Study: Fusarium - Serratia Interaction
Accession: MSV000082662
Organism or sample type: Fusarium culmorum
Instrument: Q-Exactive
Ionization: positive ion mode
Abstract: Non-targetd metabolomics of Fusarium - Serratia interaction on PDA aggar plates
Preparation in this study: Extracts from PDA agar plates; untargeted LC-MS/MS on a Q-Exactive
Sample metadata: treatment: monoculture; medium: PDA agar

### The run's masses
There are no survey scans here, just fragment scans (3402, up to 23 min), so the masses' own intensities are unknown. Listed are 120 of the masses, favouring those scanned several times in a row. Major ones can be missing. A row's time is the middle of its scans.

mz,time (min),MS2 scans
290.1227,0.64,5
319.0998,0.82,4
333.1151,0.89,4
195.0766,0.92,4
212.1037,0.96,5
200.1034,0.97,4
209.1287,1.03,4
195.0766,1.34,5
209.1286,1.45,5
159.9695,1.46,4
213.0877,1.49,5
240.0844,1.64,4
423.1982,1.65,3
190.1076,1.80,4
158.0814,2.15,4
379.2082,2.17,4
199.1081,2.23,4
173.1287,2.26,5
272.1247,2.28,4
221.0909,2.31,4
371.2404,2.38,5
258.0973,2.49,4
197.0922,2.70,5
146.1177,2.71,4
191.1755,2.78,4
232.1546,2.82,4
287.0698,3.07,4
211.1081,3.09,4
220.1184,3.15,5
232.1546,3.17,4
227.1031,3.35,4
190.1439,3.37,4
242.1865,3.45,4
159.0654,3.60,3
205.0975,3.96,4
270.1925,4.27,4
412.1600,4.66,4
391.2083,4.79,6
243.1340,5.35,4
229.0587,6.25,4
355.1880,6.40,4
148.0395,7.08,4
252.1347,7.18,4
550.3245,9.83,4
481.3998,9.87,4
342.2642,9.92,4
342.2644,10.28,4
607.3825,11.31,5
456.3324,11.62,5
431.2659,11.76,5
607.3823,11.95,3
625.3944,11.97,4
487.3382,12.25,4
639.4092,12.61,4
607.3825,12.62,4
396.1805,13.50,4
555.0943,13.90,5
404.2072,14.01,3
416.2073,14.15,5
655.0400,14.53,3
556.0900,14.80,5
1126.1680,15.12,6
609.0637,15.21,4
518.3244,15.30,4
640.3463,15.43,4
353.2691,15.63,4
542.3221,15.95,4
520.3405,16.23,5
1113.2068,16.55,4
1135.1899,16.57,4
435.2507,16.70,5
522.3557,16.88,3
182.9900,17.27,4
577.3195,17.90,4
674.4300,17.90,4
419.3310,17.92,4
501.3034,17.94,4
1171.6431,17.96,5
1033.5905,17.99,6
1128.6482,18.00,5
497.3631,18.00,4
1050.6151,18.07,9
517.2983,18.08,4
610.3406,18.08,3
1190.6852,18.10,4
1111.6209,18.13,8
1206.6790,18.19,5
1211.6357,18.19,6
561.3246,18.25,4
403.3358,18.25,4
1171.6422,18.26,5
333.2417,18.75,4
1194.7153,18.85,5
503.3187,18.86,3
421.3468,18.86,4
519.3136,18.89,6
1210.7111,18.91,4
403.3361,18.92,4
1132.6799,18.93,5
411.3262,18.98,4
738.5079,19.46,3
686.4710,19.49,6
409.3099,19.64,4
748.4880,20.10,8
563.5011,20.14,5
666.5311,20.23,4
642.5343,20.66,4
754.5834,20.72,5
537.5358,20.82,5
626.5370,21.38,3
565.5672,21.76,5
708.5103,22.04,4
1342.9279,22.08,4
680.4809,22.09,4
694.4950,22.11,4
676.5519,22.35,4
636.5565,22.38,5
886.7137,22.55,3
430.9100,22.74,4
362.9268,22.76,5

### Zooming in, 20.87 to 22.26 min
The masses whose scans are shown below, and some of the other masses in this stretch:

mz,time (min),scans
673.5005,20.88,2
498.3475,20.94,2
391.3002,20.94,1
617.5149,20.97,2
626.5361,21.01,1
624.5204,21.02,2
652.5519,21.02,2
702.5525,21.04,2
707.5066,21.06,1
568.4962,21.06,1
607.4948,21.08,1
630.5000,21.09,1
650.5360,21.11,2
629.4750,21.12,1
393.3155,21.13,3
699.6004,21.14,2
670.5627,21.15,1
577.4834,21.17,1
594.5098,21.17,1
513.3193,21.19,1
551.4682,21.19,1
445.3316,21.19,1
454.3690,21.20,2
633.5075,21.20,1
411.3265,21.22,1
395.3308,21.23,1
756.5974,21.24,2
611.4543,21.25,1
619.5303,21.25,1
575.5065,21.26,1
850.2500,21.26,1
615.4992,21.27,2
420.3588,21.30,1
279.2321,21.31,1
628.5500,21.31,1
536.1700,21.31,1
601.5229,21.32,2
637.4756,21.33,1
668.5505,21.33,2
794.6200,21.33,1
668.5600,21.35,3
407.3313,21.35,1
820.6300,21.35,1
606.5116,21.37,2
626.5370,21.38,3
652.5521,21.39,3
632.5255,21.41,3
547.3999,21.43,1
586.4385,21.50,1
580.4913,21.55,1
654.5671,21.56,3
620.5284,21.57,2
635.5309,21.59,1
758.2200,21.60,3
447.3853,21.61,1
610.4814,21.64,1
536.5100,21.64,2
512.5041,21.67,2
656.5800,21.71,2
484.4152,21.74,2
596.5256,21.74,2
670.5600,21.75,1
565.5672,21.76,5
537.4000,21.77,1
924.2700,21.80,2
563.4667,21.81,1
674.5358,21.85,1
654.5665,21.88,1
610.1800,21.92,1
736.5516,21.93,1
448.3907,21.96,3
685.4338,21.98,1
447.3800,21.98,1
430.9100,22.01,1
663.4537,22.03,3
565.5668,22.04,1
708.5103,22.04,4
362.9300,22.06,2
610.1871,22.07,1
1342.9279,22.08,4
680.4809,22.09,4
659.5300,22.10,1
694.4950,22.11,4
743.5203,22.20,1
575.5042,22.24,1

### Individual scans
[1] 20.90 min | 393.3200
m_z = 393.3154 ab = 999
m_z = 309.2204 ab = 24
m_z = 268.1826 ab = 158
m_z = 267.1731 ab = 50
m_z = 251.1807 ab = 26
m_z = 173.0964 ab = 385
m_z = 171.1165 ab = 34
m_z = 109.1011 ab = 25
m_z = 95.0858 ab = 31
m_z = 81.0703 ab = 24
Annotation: Small ions: 171.1165 C13H15+, 109.1011 C8H13+, 95.0858 C7H11+, 81.0703 C6H9+. No formula scored well. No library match.

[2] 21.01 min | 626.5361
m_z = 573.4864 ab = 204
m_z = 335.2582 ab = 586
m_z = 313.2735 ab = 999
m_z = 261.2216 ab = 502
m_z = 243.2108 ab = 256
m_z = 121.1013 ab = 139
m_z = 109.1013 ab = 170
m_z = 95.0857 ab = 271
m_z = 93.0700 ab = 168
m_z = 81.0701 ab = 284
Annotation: Ion formula probably C37H72NO6+.
Peak assignments: 81.0701 C6H9+; 93.0700 C7H9+; 95.0857 C7H11+; 109.1013 C8H13+; 121.1013 C9H13+; 243.2108 C18H27+; 261.2216 C18H29O+; 313.2735 C19H37O3+; 335.2582 C21H35O3+; 573.4864 C37H65O4+

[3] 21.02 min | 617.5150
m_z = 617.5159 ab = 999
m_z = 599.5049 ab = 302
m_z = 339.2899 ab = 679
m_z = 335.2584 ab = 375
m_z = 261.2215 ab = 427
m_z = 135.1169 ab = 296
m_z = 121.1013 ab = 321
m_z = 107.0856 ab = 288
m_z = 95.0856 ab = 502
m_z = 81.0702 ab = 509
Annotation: Ion formula probably C39H69O5+.
Peak assignments: 81.0702 C6H9+; 95.0856 C7H11+; 107.0856 C8H11+; 121.1013 C9H13+; 135.1169 C10H15+; 261.2215 C18H29O+; 335.2584 C21H35O3+; 339.2899 C21H39O3+; 599.5049 C39H67O4+; 617.5159 C39H69O5+ (precursor)

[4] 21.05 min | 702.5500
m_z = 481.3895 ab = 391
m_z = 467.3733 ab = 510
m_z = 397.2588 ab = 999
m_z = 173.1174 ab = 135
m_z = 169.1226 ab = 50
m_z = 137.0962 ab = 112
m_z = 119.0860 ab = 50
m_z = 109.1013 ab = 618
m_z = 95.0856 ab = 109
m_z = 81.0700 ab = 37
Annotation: Likely formula C39H72O9 ([M+NH4]+, ion C39H76NO9+).
Peak assignments: 95.0856 C7H11+; 109.1013 C8H13+; 119.0860 C9H11+; 137.0962 C9H13O+; 169.1226 C10H17O2+; 173.1174 C9H17O3+; 467.3733 C28H51O5+; 481.3895 C29H53O5+

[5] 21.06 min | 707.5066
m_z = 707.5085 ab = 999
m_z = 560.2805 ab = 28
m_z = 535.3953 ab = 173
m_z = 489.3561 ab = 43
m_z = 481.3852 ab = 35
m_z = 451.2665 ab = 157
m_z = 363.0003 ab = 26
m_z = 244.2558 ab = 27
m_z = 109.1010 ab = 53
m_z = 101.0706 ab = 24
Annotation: Elutes with scan 4, and together they fit one molecule, C39H72O9, as [M+NH4]+ there and [M+Na]+ here. That would make the ion C39H72NaO9+.
Peak assignments: 109.1010 C8H13+; 451.2665 C23H40NaO7+; 481.3852 C27H54NaO5+; 489.3561 C28H50NaO5+; 535.3953 C30H56NaO6+; 707.5085 C39H72NaO9+ (precursor)

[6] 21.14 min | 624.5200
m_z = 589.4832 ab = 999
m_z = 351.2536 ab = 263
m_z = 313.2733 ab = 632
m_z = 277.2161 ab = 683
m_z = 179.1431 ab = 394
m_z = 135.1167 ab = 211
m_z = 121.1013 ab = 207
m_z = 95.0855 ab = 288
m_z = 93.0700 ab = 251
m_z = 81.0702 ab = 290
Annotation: Likely formula C37H66O6 ([M+NH4]+, ion C37H70NO6+). Class: Glycerolipids.
Peak assignments: 81.0702 C6H9+; 93.0700 C7H9+; 95.0855 C7H11+; 121.1013 C9H13+; 135.1167 C10H15+; 179.1431 C12H19O+; 277.2161 C18H29O2+; 313.2733 C19H37O3+; 351.2536 C21H35O4+; 589.4832 C37H65O5+

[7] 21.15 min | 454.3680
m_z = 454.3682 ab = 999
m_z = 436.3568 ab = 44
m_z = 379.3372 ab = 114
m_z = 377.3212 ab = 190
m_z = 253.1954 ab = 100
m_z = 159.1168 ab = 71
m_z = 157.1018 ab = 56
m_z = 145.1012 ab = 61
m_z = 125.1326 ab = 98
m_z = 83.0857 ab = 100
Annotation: Ion formula probably C30H48NO2+.
Peak assignments: 83.0857 C6H11+; 125.1326 C9H17+; 145.1012 C11H13+; 157.1018 C12H13+; 159.1168 C12H15+; 253.1954 C19H25+; 377.3212 C28H41+; 379.3372 C28H43+; 436.3568 C30H46NO+; 454.3682 C30H48NO2+ (precursor)

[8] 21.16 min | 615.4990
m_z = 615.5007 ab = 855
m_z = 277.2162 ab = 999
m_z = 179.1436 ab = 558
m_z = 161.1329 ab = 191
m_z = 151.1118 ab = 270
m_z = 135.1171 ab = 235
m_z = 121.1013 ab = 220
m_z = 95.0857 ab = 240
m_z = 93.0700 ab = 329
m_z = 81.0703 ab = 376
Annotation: Candidate ion formulas, none certain: C39H67O5+, score 0.77. If right, neutral C39H66O5, [M+H]+. Under C39H67O5+: assigned ions: 277.2162 C18H29O2+, 179.1436 C12H19O+, 161.1329 C12H17+, 151.1118 C10H15O+, 135.1171 C10H15+, 121.1013 C9H13+, 95.0857 C7H11+, 93.0700 C7H9+, 81.0703 C6H9+. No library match. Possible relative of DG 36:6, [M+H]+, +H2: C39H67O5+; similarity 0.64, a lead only.

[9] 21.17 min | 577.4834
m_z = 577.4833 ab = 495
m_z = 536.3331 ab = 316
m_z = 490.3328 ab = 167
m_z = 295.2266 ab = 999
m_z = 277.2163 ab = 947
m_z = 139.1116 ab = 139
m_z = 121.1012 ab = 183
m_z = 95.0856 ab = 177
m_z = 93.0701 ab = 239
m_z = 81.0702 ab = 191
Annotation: Composition C36H65O5+; not identified further. This ion alone may not settle the call.
Peak assignments: 81.0702 C6H9+; 93.0701 C7H9+; 95.0856 C7H11+; 121.1012 C9H13+; 139.1116 C9H15O+; 277.2163 C18H29O2+; 295.2266 C18H31O3+; 577.4833 C36H65O5+ (precursor)

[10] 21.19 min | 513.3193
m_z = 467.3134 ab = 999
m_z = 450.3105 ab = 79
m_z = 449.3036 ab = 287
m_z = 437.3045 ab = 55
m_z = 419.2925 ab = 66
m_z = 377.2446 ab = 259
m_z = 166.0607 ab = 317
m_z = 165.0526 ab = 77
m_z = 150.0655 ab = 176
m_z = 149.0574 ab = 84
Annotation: Ion formula probably C29H46NaO6+. This ion alone may not settle the call.
Peak assignments: 149.0574 C7H10NaO2+; 165.0526 C7H10NaO3+; 377.2446 C24H34NaO2+; 449.3036 C28H42NaO3+; 467.3134 C28H44NaO4+

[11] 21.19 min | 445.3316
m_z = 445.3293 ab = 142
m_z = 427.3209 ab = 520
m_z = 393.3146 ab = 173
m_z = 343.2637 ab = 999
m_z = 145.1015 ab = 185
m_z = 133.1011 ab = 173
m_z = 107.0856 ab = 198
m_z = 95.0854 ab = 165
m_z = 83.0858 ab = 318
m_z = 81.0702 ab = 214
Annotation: Composition C28H45O4+; not identified further.
Peak assignments: 81.0702 C6H9+; 83.0858 C6H11+; 95.0854 C7H11+; 107.0856 C8H11+; 133.1011 C10H13+; 145.1015 C11H13+; 343.2637 C23H35O2+; 427.3209 C28H43O3+; 445.3293 C28H45O4+ (precursor)

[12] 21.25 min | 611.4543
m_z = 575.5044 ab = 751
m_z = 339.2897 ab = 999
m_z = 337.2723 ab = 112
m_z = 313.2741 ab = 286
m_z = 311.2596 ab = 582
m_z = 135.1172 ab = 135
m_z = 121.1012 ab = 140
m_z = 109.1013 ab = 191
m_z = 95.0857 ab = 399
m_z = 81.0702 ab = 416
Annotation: Small ions: 135.1172 C10H15+, 121.1012 C9H13+, 109.1013 C8H13+, 95.0857 C7H11+, 81.0702 C6H9+. No formula scored well. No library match.

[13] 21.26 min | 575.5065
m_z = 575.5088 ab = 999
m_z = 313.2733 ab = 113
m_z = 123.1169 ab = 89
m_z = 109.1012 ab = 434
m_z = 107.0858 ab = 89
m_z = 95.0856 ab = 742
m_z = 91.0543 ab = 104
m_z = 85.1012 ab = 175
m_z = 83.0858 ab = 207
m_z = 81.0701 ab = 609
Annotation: Small ions: 123.1169 C9H15+, 109.1012 C8H13+, 107.0858 C8H11+, 95.0856 C7H11+, 91.0543 C7H7+, 85.1012 C6H13+, 83.0858 C6H11+, 81.0701 C6H9+. Candidate ion formulas, none certain: C37H67O4+, score 0.21. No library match.

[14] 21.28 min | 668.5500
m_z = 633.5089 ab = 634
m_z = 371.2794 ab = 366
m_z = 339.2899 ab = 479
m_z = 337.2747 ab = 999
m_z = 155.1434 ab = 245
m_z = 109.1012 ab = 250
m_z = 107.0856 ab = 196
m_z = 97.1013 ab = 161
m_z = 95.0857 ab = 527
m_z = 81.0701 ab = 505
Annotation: Best formula C39H70O7 as [M+NH4]+; not identified further.
Peak assignments: 81.0701 C6H9+; 95.0857 C7H11+; 97.1013 C7H13+; 107.0856 C8H11+; 109.1012 C8H13+; 155.1434 C10H19O+; 337.2747 C21H37O3+; 339.2899 C21H39O3+; 371.2794 C21H39O5+; 633.5089 C39H69O6+

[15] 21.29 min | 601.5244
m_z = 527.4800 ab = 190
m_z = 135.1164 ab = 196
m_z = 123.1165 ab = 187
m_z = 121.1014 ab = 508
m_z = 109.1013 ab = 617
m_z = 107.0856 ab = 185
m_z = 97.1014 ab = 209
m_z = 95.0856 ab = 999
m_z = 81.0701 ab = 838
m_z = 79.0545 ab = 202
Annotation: Likely formula C39H70O5 ([M+H-H2O]+, ion C39H69O4+). Class: Glycerolipids.
Peak assignments: 79.0545 C6H7+; 81.0701 C6H9+; 95.0856 C7H11+; 97.1014 C7H13+; 107.0856 C8H11+; 109.1013 C8H13+; 121.1014 C9H13+; 123.1165 C9H15+; 135.1164 C10H15+; 527.4800 C36H63O2+

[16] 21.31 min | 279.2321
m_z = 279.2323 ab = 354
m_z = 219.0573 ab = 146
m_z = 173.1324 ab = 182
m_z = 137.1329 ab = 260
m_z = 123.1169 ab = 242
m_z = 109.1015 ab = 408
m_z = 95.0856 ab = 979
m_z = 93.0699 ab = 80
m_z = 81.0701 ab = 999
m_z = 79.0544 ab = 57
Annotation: Probably FA 18:3, C18H30O2, as [M+H]+.
Peak assignments: 79.0544 C6H7+; 81.0701 C6H9+; 93.0699 C7H9+; 95.0856 C7H11+; 109.1015 C8H13+; 123.1169 C9H15+; 137.1329 C10H17+; 279.2323 C18H31O2+ (precursor)

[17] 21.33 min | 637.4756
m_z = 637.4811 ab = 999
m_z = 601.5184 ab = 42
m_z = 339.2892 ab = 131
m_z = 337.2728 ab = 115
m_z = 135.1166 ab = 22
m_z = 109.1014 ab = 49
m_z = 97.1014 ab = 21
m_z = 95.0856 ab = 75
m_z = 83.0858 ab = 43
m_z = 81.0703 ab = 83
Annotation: Small ions: 135.1166 C10H15+, 109.1014 C8H13+, 97.1014 C7H13+, 95.0856 C7H11+, 83.0858 C6H11+, 81.0703 C6H9+. No formula scored well. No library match.

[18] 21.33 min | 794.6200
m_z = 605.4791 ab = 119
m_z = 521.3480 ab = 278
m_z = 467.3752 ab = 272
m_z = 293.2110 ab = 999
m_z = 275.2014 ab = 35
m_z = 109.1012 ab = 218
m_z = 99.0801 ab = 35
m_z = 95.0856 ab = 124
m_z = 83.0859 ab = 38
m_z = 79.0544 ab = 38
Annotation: Small ions: 109.1012 C8H13+, 95.0856 C7H11+. No formula scored well. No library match.

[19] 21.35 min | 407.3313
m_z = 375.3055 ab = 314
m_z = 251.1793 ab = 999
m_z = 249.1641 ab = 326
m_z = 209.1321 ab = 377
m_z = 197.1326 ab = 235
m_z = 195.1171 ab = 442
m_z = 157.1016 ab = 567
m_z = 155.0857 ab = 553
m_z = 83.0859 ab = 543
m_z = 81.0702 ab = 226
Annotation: Composition C29H43O+; not identified further.
Possible structures for C29H46O3 [M+H-2H2O]+ (probability): COC1C=C2C(=CCC3(C)C2CCC3C(C)C=CC(C)C(C)C)C2(C)CCC(O)CC12O: 0.12; COC1C2=C3CCC(C(C)C=CC(C)C(C)C)C3(C)CCC2C2(C)CCC(O)CC23OC13: 0.04; other: 0.84
Peak assignments: 81.0702 C6H9+; 83.0859 C6H11+; 155.0857 C12H11+; 157.1016 C12H13+; 195.1171 C15H15+; 197.1326 C15H17+; 209.1321 C16H17+; 249.1641 C19H21+; 251.1793 C19H23+; 375.3055 C28H39+

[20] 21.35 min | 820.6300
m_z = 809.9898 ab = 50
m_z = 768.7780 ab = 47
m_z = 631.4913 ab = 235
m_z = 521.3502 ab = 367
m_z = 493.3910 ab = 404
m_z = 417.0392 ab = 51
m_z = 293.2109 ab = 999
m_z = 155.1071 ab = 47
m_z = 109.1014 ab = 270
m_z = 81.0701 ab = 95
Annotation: Small ions: 109.1014 C8H13+, 81.0701 C6H9+. No formula scored well. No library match.

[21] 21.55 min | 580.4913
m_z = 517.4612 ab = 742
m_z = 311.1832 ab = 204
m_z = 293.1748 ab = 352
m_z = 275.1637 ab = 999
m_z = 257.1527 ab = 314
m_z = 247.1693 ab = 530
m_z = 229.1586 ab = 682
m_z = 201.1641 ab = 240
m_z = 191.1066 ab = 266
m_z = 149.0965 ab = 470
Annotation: Likely formula C35H62O5 ([M+NH4]+, ion C35H66NO5+).
Peak assignments: 149.0965 C10H13O+; 191.1066 C12H15O2+; 201.1641 C15H21+; 229.1586 C16H21O+; 247.1693 C16H23O2+; 257.1527 C17H21O2+; 275.1637 C17H23O3+; 293.1748 C17H25O4+; 517.4612 C34H61O3+

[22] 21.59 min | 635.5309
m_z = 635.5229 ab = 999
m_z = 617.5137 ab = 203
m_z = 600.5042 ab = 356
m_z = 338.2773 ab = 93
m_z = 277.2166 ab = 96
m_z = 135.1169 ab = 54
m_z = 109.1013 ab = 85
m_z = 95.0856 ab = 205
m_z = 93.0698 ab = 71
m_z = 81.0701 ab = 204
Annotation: Small ions: 135.1169 C10H15+, 109.1013 C8H13+, 95.0856 C7H11+, 93.0698 C7H9+, 81.0701 C6H9+. No formula scored well. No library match.

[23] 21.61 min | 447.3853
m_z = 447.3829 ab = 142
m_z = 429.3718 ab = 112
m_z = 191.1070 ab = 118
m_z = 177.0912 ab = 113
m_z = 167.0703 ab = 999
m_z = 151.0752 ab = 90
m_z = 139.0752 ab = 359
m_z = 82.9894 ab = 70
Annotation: Ion formula probably C29H51O3+.
Peak assignments: 139.0752 C8H11O2+; 151.0752 C9H11O2+; 167.0703 C9H11O3+; 177.0912 C11H13O2+; 191.1070 C12H15O2+; 429.3718 C29H49O2+; 447.3829 C29H51O3+ (precursor)

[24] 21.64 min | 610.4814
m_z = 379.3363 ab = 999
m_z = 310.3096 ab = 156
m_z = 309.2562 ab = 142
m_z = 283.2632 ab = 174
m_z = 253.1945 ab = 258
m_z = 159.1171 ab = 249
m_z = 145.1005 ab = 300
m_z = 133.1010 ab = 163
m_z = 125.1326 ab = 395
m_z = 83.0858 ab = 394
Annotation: Small ions: 159.1171 C12H15+, 145.1005 C11H13+, 133.1010 C10H13+, 125.1326 C9H17+, 83.0858 C6H11+. Candidate ion formulas, none certain: C39H64NO4+, score 0.36. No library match.

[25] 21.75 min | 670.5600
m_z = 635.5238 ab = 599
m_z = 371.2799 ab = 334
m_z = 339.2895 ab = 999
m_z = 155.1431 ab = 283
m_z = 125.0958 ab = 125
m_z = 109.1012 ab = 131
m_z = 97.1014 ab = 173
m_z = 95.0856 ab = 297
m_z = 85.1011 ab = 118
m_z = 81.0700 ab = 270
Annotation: Likely formula C39H72O7 ([M+NH4]+, ion C39H76NO7+).
Peak assignments: 81.0700 C6H9+; 85.1011 C6H13+; 95.0856 C7H11+; 97.1014 C7H13+; 109.1012 C8H13+; 125.0958 C8H13O+; 155.1431 C10H19O+; 339.2895 C21H39O3+; 371.2799 C21H39O5+; 635.5238 C39H71O6+

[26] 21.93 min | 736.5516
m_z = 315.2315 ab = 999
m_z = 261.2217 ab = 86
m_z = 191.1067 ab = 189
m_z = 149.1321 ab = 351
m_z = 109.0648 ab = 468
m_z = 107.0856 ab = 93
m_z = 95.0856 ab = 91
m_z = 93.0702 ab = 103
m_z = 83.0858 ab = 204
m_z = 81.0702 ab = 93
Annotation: Candidate ion formulas, none certain: C46H74NO6+, score 0.62. If right, neutral C46H70O6, [M+NH4]+. Under C46H74NO6+: fragments: 315.2315 C21H31O2+, 261.2217 C18H29O+, 191.1067 C12H15O2+, 149.1321 C11H17+, 109.0648 C7H9O+, 107.0856 C8H11+, 95.0856 C7H11+, 93.0702 C7H9+, 83.0858 C6H11+, 81.0702 C6H9+. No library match.

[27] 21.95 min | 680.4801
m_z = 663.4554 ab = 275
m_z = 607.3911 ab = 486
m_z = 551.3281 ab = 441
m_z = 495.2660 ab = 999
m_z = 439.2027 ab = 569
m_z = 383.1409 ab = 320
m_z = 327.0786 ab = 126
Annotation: Likely Tris(2,4-di-tert-butylphenyl)phosphate, CC(C)(C)c1ccc(OP(=O)(Oc2ccc(C(C)(C)C)cc2C(C)(C)C)Oc2ccc(C(C)(C)C)cc2C(C)(C)C)c(C(C)(C)C)c1 (C42H63O4P, [M+NH4]+). Class: Organic phosphoric acids and derivatives.
Possible structures for C42H63O4P [M+NH4]+ (probability): Tris(2,4-di-tert-butylphenyl)phosphate, CC(C)(C)c1ccc(OP(=O)(Oc2ccc(C(C)(C)C)cc2C(C)(C)C)Oc2ccc(C(C)(C)C)cc2C(C)(C)C)c(C(C)(C)C)c1: 0.84; other: 0.16
Peak assignments: 327.0786 C18H16O4P+; 383.1409 C22H24O4P+; 439.2027 C26H32O4P+; 495.2660 C30H40O4P+; 551.3281 C34H48O4P+; 607.3911 C38H56O4P+; 663.4554 C42H64O4P+

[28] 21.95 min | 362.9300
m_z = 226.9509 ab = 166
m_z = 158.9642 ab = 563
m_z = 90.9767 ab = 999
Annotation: Reads as salt cluster ion.

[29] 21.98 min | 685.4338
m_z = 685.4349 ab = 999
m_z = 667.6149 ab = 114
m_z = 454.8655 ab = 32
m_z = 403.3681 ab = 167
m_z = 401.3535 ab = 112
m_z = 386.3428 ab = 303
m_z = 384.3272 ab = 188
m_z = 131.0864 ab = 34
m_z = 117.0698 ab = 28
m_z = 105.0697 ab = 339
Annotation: Likely Tris(2,4-di-tert-butylphenyl)phosphate, CC(C)(C)c1ccc(OP(=O)(Oc2ccc(C(C)(C)C)cc2C(C)(C)C)Oc2ccc(C(C)(C)C)cc2C(C)(C)C)c(C(C)(C)C)c1 (C42H63O4P, [M+Na]+). This ion alone may not settle the call.
Peak assignments: 105.0697 C8H9+; 117.0698 C9H9+; 131.0864 C10H11+; 685.4349 C42H63NaO4P+ (precursor)

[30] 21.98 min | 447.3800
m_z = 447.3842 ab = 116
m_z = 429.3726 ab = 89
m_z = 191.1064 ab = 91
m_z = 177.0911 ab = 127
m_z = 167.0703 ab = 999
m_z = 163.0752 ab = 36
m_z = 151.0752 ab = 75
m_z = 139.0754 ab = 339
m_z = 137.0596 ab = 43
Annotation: Ion formula probably C29H51O3+.
Possible structures for C29H50O3 [M+H]+ (probability): 3-henicosyl-5-methoxy-2-methylcyclohexa-2,5-diene-1,4-dione, CCCCCCCCCCCCCCCCCCCCCC1=C(C)C(=O)C=C(OC)C1=O: 0.38; CCC(C)CC(C)CC(C)CC(C)CCCCCCCCC1=C(C)C(=O)C=C(OC)C1=O: 0.08; CCCC(C)CC(C)CC(C)CC(C)CCCCCCCC1=C(C)C(=O)C=C(OC)C1=O: 0.07; other: 0.47
Peak assignments: 137.0596 C8H9O2+; 139.0754 C8H11O2+; 151.0752 C9H11O2+; 167.0703 C9H11O3+; 177.0911 C11H13O2+; 191.1064 C12H15O2+; 429.3726 C29H49O2+; 447.3842 C29H51O3+ (precursor)

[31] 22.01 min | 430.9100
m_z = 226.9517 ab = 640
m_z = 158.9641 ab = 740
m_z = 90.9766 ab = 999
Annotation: Reads as salt cluster ion.

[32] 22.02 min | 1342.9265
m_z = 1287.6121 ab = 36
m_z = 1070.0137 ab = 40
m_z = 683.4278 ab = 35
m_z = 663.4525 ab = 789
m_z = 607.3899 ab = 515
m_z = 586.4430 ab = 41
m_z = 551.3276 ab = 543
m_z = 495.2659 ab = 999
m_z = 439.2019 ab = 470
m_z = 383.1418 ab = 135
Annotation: Appears at about the same time as scan 27, and the two masses fit one molecule, C42H63O4P, as [M+NH4]+ there and [2M+NH4]+ here. That would make the ion C84H130NO8P2+.

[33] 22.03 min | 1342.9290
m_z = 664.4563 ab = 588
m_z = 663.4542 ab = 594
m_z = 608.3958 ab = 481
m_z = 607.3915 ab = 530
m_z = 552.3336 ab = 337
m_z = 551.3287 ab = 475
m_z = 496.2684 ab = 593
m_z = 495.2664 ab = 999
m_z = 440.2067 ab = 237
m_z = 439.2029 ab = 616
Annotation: Comes out with scan 27, and the two masses fit one molecule, C42H63O4P, as [M+NH4]+ there and [2M+NH4]+ here. The ion is then C84H130NO8P2+.

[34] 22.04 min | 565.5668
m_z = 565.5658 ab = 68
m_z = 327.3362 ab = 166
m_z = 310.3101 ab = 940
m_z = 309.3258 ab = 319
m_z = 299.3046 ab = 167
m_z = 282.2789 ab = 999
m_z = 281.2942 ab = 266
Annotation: Tentatively N-[2-(hexadecanoylamino)ethyl]octadecanamide, CCCCCCCCCCCCCCCCCC(=O)NCCNC(=O)CCCCCCCCCCCCCCC or a related isomer (C36H72N2O2, [M+H]+). Class: Fatty Acyls.
Possible structures for C36H72N2O2 [M+H]+ (probability): N-[2-(hexadecanoylamino)ethyl]octadecanamide, CCCCCCCCCCCCCCCCCC(=O)NCCNC(=O)CCCCCCCCCCCCCCC: 0.43; other: 0.57
Peak assignments: 281.2942 C18H37N2+; 282.2789 C18H36NO+; 299.3046 C18H39N2O+; 309.3258 C20H41N2+; 310.3101 C20H40NO+; 327.3362 C20H43N2O+; 565.5658 C36H73N2O2+ (precursor)

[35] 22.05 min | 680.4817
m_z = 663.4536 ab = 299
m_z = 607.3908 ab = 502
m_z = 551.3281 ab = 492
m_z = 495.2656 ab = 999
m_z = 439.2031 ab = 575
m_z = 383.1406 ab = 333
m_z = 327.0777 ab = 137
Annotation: Likely Tris(2,4-di-tert-butylphenyl)phosphate, CC(C)(C)c1ccc(OP(=O)(Oc2ccc(C(C)(C)C)cc2C(C)(C)C)Oc2ccc(C(C)(C)C)cc2C(C)(C)C)c(C(C)(C)C)c1 (C42H63O4P, [M+NH4]+). Class: Organic phosphoric acids and derivatives.
Possible structures for C42H63O4P [M+NH4]+ (probability): Tris(2,4-di-tert-butylphenyl)phosphate, CC(C)(C)c1ccc(OP(=O)(Oc2ccc(C(C)(C)C)cc2C(C)(C)C)Oc2ccc(C(C)(C)C)cc2C(C)(C)C)c(C(C)(C)C)c1: 0.84; other: 0.16
Peak assignments: 327.0777 C18H16O4P+; 383.1406 C22H24O4P+; 439.2031 C26H32O4P+; 495.2656 C30H40O4P+; 551.3281 C34H48O4P+; 607.3908 C38H56O4P+; 663.4536 C42H64O4P+

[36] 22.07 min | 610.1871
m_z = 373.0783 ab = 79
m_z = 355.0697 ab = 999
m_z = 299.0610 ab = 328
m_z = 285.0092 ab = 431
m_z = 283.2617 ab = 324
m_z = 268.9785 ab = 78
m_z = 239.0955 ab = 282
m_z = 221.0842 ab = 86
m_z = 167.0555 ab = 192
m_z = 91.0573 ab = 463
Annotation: Reads as siloxane background ion.

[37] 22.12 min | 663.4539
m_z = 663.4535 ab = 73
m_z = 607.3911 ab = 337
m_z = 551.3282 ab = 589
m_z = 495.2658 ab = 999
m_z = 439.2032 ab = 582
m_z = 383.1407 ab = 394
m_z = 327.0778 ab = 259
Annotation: Comes out with scan 27, and together they fit one molecule, C42H63O4P, as [M+NH4]+ there and [M+H]+ here. Tris(2,4-di-tert-butylphenyl)phosphate, C42H63O4P, [M+H]+, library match (level 2). SMILES CC(C)(C)c1ccc(OP(=O)(Oc2ccc(C(C)(C)C)cc2C(C)(C)C)Oc2ccc(C(C)(C)C)cc2C(C)(C)C)c(C(C)(C)C)c1 Isomers are not excluded.
Peak assignments: 383.1407 C22H24O4P+; 439.2032 C26H32O4P+; 495.2658 C30H40O4P+; 551.3282 C34H48O4P+; 607.3911 C38H56O4P+; 663.4535 C42H64O4P+ (precursor)

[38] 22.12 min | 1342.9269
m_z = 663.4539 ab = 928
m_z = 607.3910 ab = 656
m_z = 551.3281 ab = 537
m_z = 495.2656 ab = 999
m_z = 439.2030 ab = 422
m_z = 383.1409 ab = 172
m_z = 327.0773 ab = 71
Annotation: Elutes with scan 27, and the two masses fit one molecule, C42H63O4P, as [M+NH4]+ there and [2M+NH4]+ here. The ion is then C84H130NO8P2+.

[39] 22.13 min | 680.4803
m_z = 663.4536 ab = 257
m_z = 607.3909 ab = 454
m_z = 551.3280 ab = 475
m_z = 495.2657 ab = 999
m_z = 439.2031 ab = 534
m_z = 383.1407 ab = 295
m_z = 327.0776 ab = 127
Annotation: Likely Tris(2,4-di-tert-butylphenyl)phosphate, CC(C)(C)c1ccc(OP(=O)(Oc2ccc(C(C)(C)C)cc2C(C)(C)C)Oc2ccc(C(C)(C)C)cc2C(C)(C)C)c(C(C)(C)C)c1 (C42H63O4P, [M+NH4]+). Class: Organic phosphoric acids and derivatives.
Possible structures for C42H63O4P [M+NH4]+ (probability): Tris(2,4-di-tert-butylphenyl)phosphate, CC(C)(C)c1ccc(OP(=O)(Oc2ccc(C(C)(C)C)cc2C(C)(C)C)Oc2ccc(C(C)(C)C)cc2C(C)(C)C)c(C(C)(C)C)c1: 0.84; other: 0.16
Peak assignments: 327.0776 C18H16O4P+; 383.1407 C22H24O4P+; 439.2031 C26H32O4P+; 495.2657 C30H40O4P+; 551.3280 C34H48O4P+; 607.3909 C38H56O4P+; 663.4536 C42H64O4P+

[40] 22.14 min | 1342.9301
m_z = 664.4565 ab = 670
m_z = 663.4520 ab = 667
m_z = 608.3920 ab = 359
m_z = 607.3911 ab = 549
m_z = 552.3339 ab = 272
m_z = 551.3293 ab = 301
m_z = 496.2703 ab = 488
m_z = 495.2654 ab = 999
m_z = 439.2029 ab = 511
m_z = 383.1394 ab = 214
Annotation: Appears at about the same time as scan 27, and the two masses fit one molecule, C42H63O4P, as [M+NH4]+ there and [2M+NH4]+ here. That would make the ion C84H130NO8P2+.

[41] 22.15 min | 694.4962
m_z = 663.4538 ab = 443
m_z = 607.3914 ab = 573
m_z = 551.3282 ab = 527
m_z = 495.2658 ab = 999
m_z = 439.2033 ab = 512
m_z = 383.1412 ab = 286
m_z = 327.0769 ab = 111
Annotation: Precursor loses CH5N to 663.4538. Candidate ion formulas, none certain: C43H69NO4P+, score 0.10. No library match.

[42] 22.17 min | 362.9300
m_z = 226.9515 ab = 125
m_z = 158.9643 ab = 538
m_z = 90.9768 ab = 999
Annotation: Reads as salt cluster ion.

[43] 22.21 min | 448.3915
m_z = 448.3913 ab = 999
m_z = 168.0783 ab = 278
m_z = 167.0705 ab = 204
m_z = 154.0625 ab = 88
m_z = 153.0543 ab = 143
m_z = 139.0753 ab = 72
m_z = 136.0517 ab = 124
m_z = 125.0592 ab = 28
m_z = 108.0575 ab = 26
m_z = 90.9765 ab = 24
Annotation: Candidate ion formulas, none certain: C25H55NO3P+, score 0.14. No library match.

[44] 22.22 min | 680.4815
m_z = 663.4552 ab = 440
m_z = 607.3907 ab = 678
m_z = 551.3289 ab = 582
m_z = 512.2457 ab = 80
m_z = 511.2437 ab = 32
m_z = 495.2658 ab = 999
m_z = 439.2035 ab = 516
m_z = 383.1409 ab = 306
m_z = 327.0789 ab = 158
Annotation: Likely Tris(2,4-di-tert-butylphenyl)phosphate, CC(C)(C)c1ccc(OP(=O)(Oc2ccc(C(C)(C)C)cc2C(C)(C)C)Oc2ccc(C(C)(C)C)cc2C(C)(C)C)c(C(C)(C)C)c1 (C42H63O4P, [M+NH4]+). Class: Organic phosphoric acids and derivatives.
Possible structures for C42H63O4P [M+NH4]+ (probability): Tris(2,4-di-tert-butylphenyl)phosphate, CC(C)(C)c1ccc(OP(=O)(Oc2ccc(C(C)(C)C)cc2C(C)(C)C)Oc2ccc(C(C)(C)C)cc2C(C)(C)C)c(C(C)(C)C)c1: 0.84; other: 0.16
Peak assignments: 383.1409 C22H24O4P+; 439.2035 C26H32O4P+; 495.2658 C30H40O4P+; 551.3289 C34H48O4P+; 607.3907 C38H56O4P+; 663.4552 C42H64O4P+

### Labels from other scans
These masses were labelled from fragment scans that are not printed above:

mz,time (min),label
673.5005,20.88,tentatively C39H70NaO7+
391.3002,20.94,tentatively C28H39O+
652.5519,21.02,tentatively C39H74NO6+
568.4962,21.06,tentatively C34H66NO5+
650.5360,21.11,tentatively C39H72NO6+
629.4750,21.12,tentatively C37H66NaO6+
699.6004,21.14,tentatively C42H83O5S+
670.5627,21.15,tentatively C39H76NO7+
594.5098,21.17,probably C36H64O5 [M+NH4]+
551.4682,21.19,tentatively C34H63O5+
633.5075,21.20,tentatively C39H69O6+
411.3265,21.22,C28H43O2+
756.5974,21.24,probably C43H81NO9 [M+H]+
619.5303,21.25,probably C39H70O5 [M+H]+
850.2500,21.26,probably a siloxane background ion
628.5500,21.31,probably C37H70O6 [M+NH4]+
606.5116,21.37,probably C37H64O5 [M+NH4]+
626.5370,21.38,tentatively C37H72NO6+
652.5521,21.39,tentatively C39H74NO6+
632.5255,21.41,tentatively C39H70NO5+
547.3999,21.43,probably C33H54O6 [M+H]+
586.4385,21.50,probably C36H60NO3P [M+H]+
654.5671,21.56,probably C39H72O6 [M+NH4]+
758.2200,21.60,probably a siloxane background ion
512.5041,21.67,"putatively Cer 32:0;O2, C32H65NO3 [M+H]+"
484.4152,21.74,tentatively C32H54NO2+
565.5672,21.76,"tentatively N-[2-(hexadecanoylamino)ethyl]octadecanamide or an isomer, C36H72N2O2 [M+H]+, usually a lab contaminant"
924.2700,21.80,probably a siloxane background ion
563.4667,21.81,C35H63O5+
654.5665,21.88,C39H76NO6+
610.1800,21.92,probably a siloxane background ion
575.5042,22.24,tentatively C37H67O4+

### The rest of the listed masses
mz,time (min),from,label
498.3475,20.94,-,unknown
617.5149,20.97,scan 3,tentatively C39H69O5+
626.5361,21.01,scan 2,tentatively C37H72NO6+
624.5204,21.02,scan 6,probably C37H66O6 [M+NH4]+
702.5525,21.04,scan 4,probably C39H72O9 [M+NH4]+
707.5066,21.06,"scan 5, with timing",probably [M+Na]+ of the molecule that gives 702.5525 (C39H72O9)
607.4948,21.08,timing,probably [M+H]+ of the molecule that gives 624.5204 (C37H66O6)
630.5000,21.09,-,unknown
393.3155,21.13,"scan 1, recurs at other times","unknown (perhaps background, or a peak's tail)"
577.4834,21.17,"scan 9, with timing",probably [M+H]+ of the molecule that gives 594.5098 (C36H64O5)
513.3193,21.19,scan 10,tentatively C29H46NaO6+
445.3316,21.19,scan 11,C28H45O4+
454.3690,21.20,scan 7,tentatively C30H48NO2+
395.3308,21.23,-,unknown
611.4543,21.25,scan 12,unknown
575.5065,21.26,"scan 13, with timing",probably [M+H-2H2O]+ of the molecule that gives 628.5500 (C37H70O6)
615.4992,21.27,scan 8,unknown
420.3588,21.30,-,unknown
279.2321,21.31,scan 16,"likely FA 18:3, C18H30O2 [M+H]+"
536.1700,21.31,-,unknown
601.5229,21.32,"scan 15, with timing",probably [M+H-H2O]+ of the molecule that gives 619.5303 (C39H70O5)
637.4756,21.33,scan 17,unknown
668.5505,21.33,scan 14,probably C39H70O7 [M+NH4]+
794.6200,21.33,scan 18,unknown
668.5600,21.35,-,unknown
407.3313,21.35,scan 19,C29H43O+
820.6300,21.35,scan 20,unknown
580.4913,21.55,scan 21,probably C35H62O5 [M+NH4]+
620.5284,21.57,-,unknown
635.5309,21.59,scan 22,unknown
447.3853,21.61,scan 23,tentatively C29H51O3+
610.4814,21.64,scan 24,unknown
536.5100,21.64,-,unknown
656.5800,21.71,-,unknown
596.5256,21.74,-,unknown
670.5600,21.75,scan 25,probably C39H72O7 [M+NH4]+
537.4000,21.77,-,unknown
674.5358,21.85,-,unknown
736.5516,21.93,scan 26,unknown
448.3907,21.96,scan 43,unknown
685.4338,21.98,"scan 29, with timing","probably [M+Na]+ of the molecule that gives 663.4537 (putatively Tris(2,4-di-tert-butylphenyl)phosphate), usually a lab contaminant"
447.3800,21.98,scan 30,tentatively C29H51O3+
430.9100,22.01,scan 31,probably a salt cluster ion
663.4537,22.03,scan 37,"putatively Tris(2,4-di-tert-butylphenyl)phosphate, C42H63O4P [M+H]+, usually a lab contaminant"
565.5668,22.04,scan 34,"tentatively N-[2-(hexadecanoylamino)ethyl]octadecanamide or an isomer, C36H72N2O2 [M+H]+, usually a lab contaminant"
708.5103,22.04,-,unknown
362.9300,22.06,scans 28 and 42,probably a salt cluster ion
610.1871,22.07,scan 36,probably a siloxane background ion
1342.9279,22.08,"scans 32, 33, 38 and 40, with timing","probably [2M+NH4]+ of the molecule that gives 663.4537 (putatively Tris(2,4-di-tert-butylphenyl)phosphate), usually a lab contaminant"
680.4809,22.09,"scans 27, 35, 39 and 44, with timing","probably [M+NH4]+ of the molecule that gives 663.4537 (putatively Tris(2,4-di-tert-butylphenyl)phosphate), usually a lab contaminant"
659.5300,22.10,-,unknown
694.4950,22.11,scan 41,unknown
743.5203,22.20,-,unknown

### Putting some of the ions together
- At 21.02 min, 2 masses probably come from one molecule, C37H66O6: 624.5204 [M+NH4]+ and 607.4948 [M+H]+.
- At 21.04 min, 2 masses probably come from one molecule, C39H72O9: 702.5525 [M+NH4]+ and 707.5066 [M+Na]+.
- At 21.17 min, 2 masses probably come from one molecule, C36H64O5: 594.5098 [M+NH4]+ and 577.4834 [M+H]+.
- At 21.25 min, 2 masses probably come from one molecule, C39H70O5: 619.5303 [M+H]+ and 601.5229 [M+H-H2O]+.
- At 21.31 min, 2 masses probably come from one molecule, C37H70O6: 628.5500 [M+NH4]+ and 575.5065 [M+H-2H2O]+.
- At 22.03 min, 4 masses probably come from one molecule, putatively Tris(2,4-di-tert-butylphenyl)phosphate (C42H63O4P), usually a lab contaminant: 663.4537 [M+H]+, 685.4338 [M+Na]+, 680.4809 [M+NH4]+ and 1342.9279 [2M+NH4]+.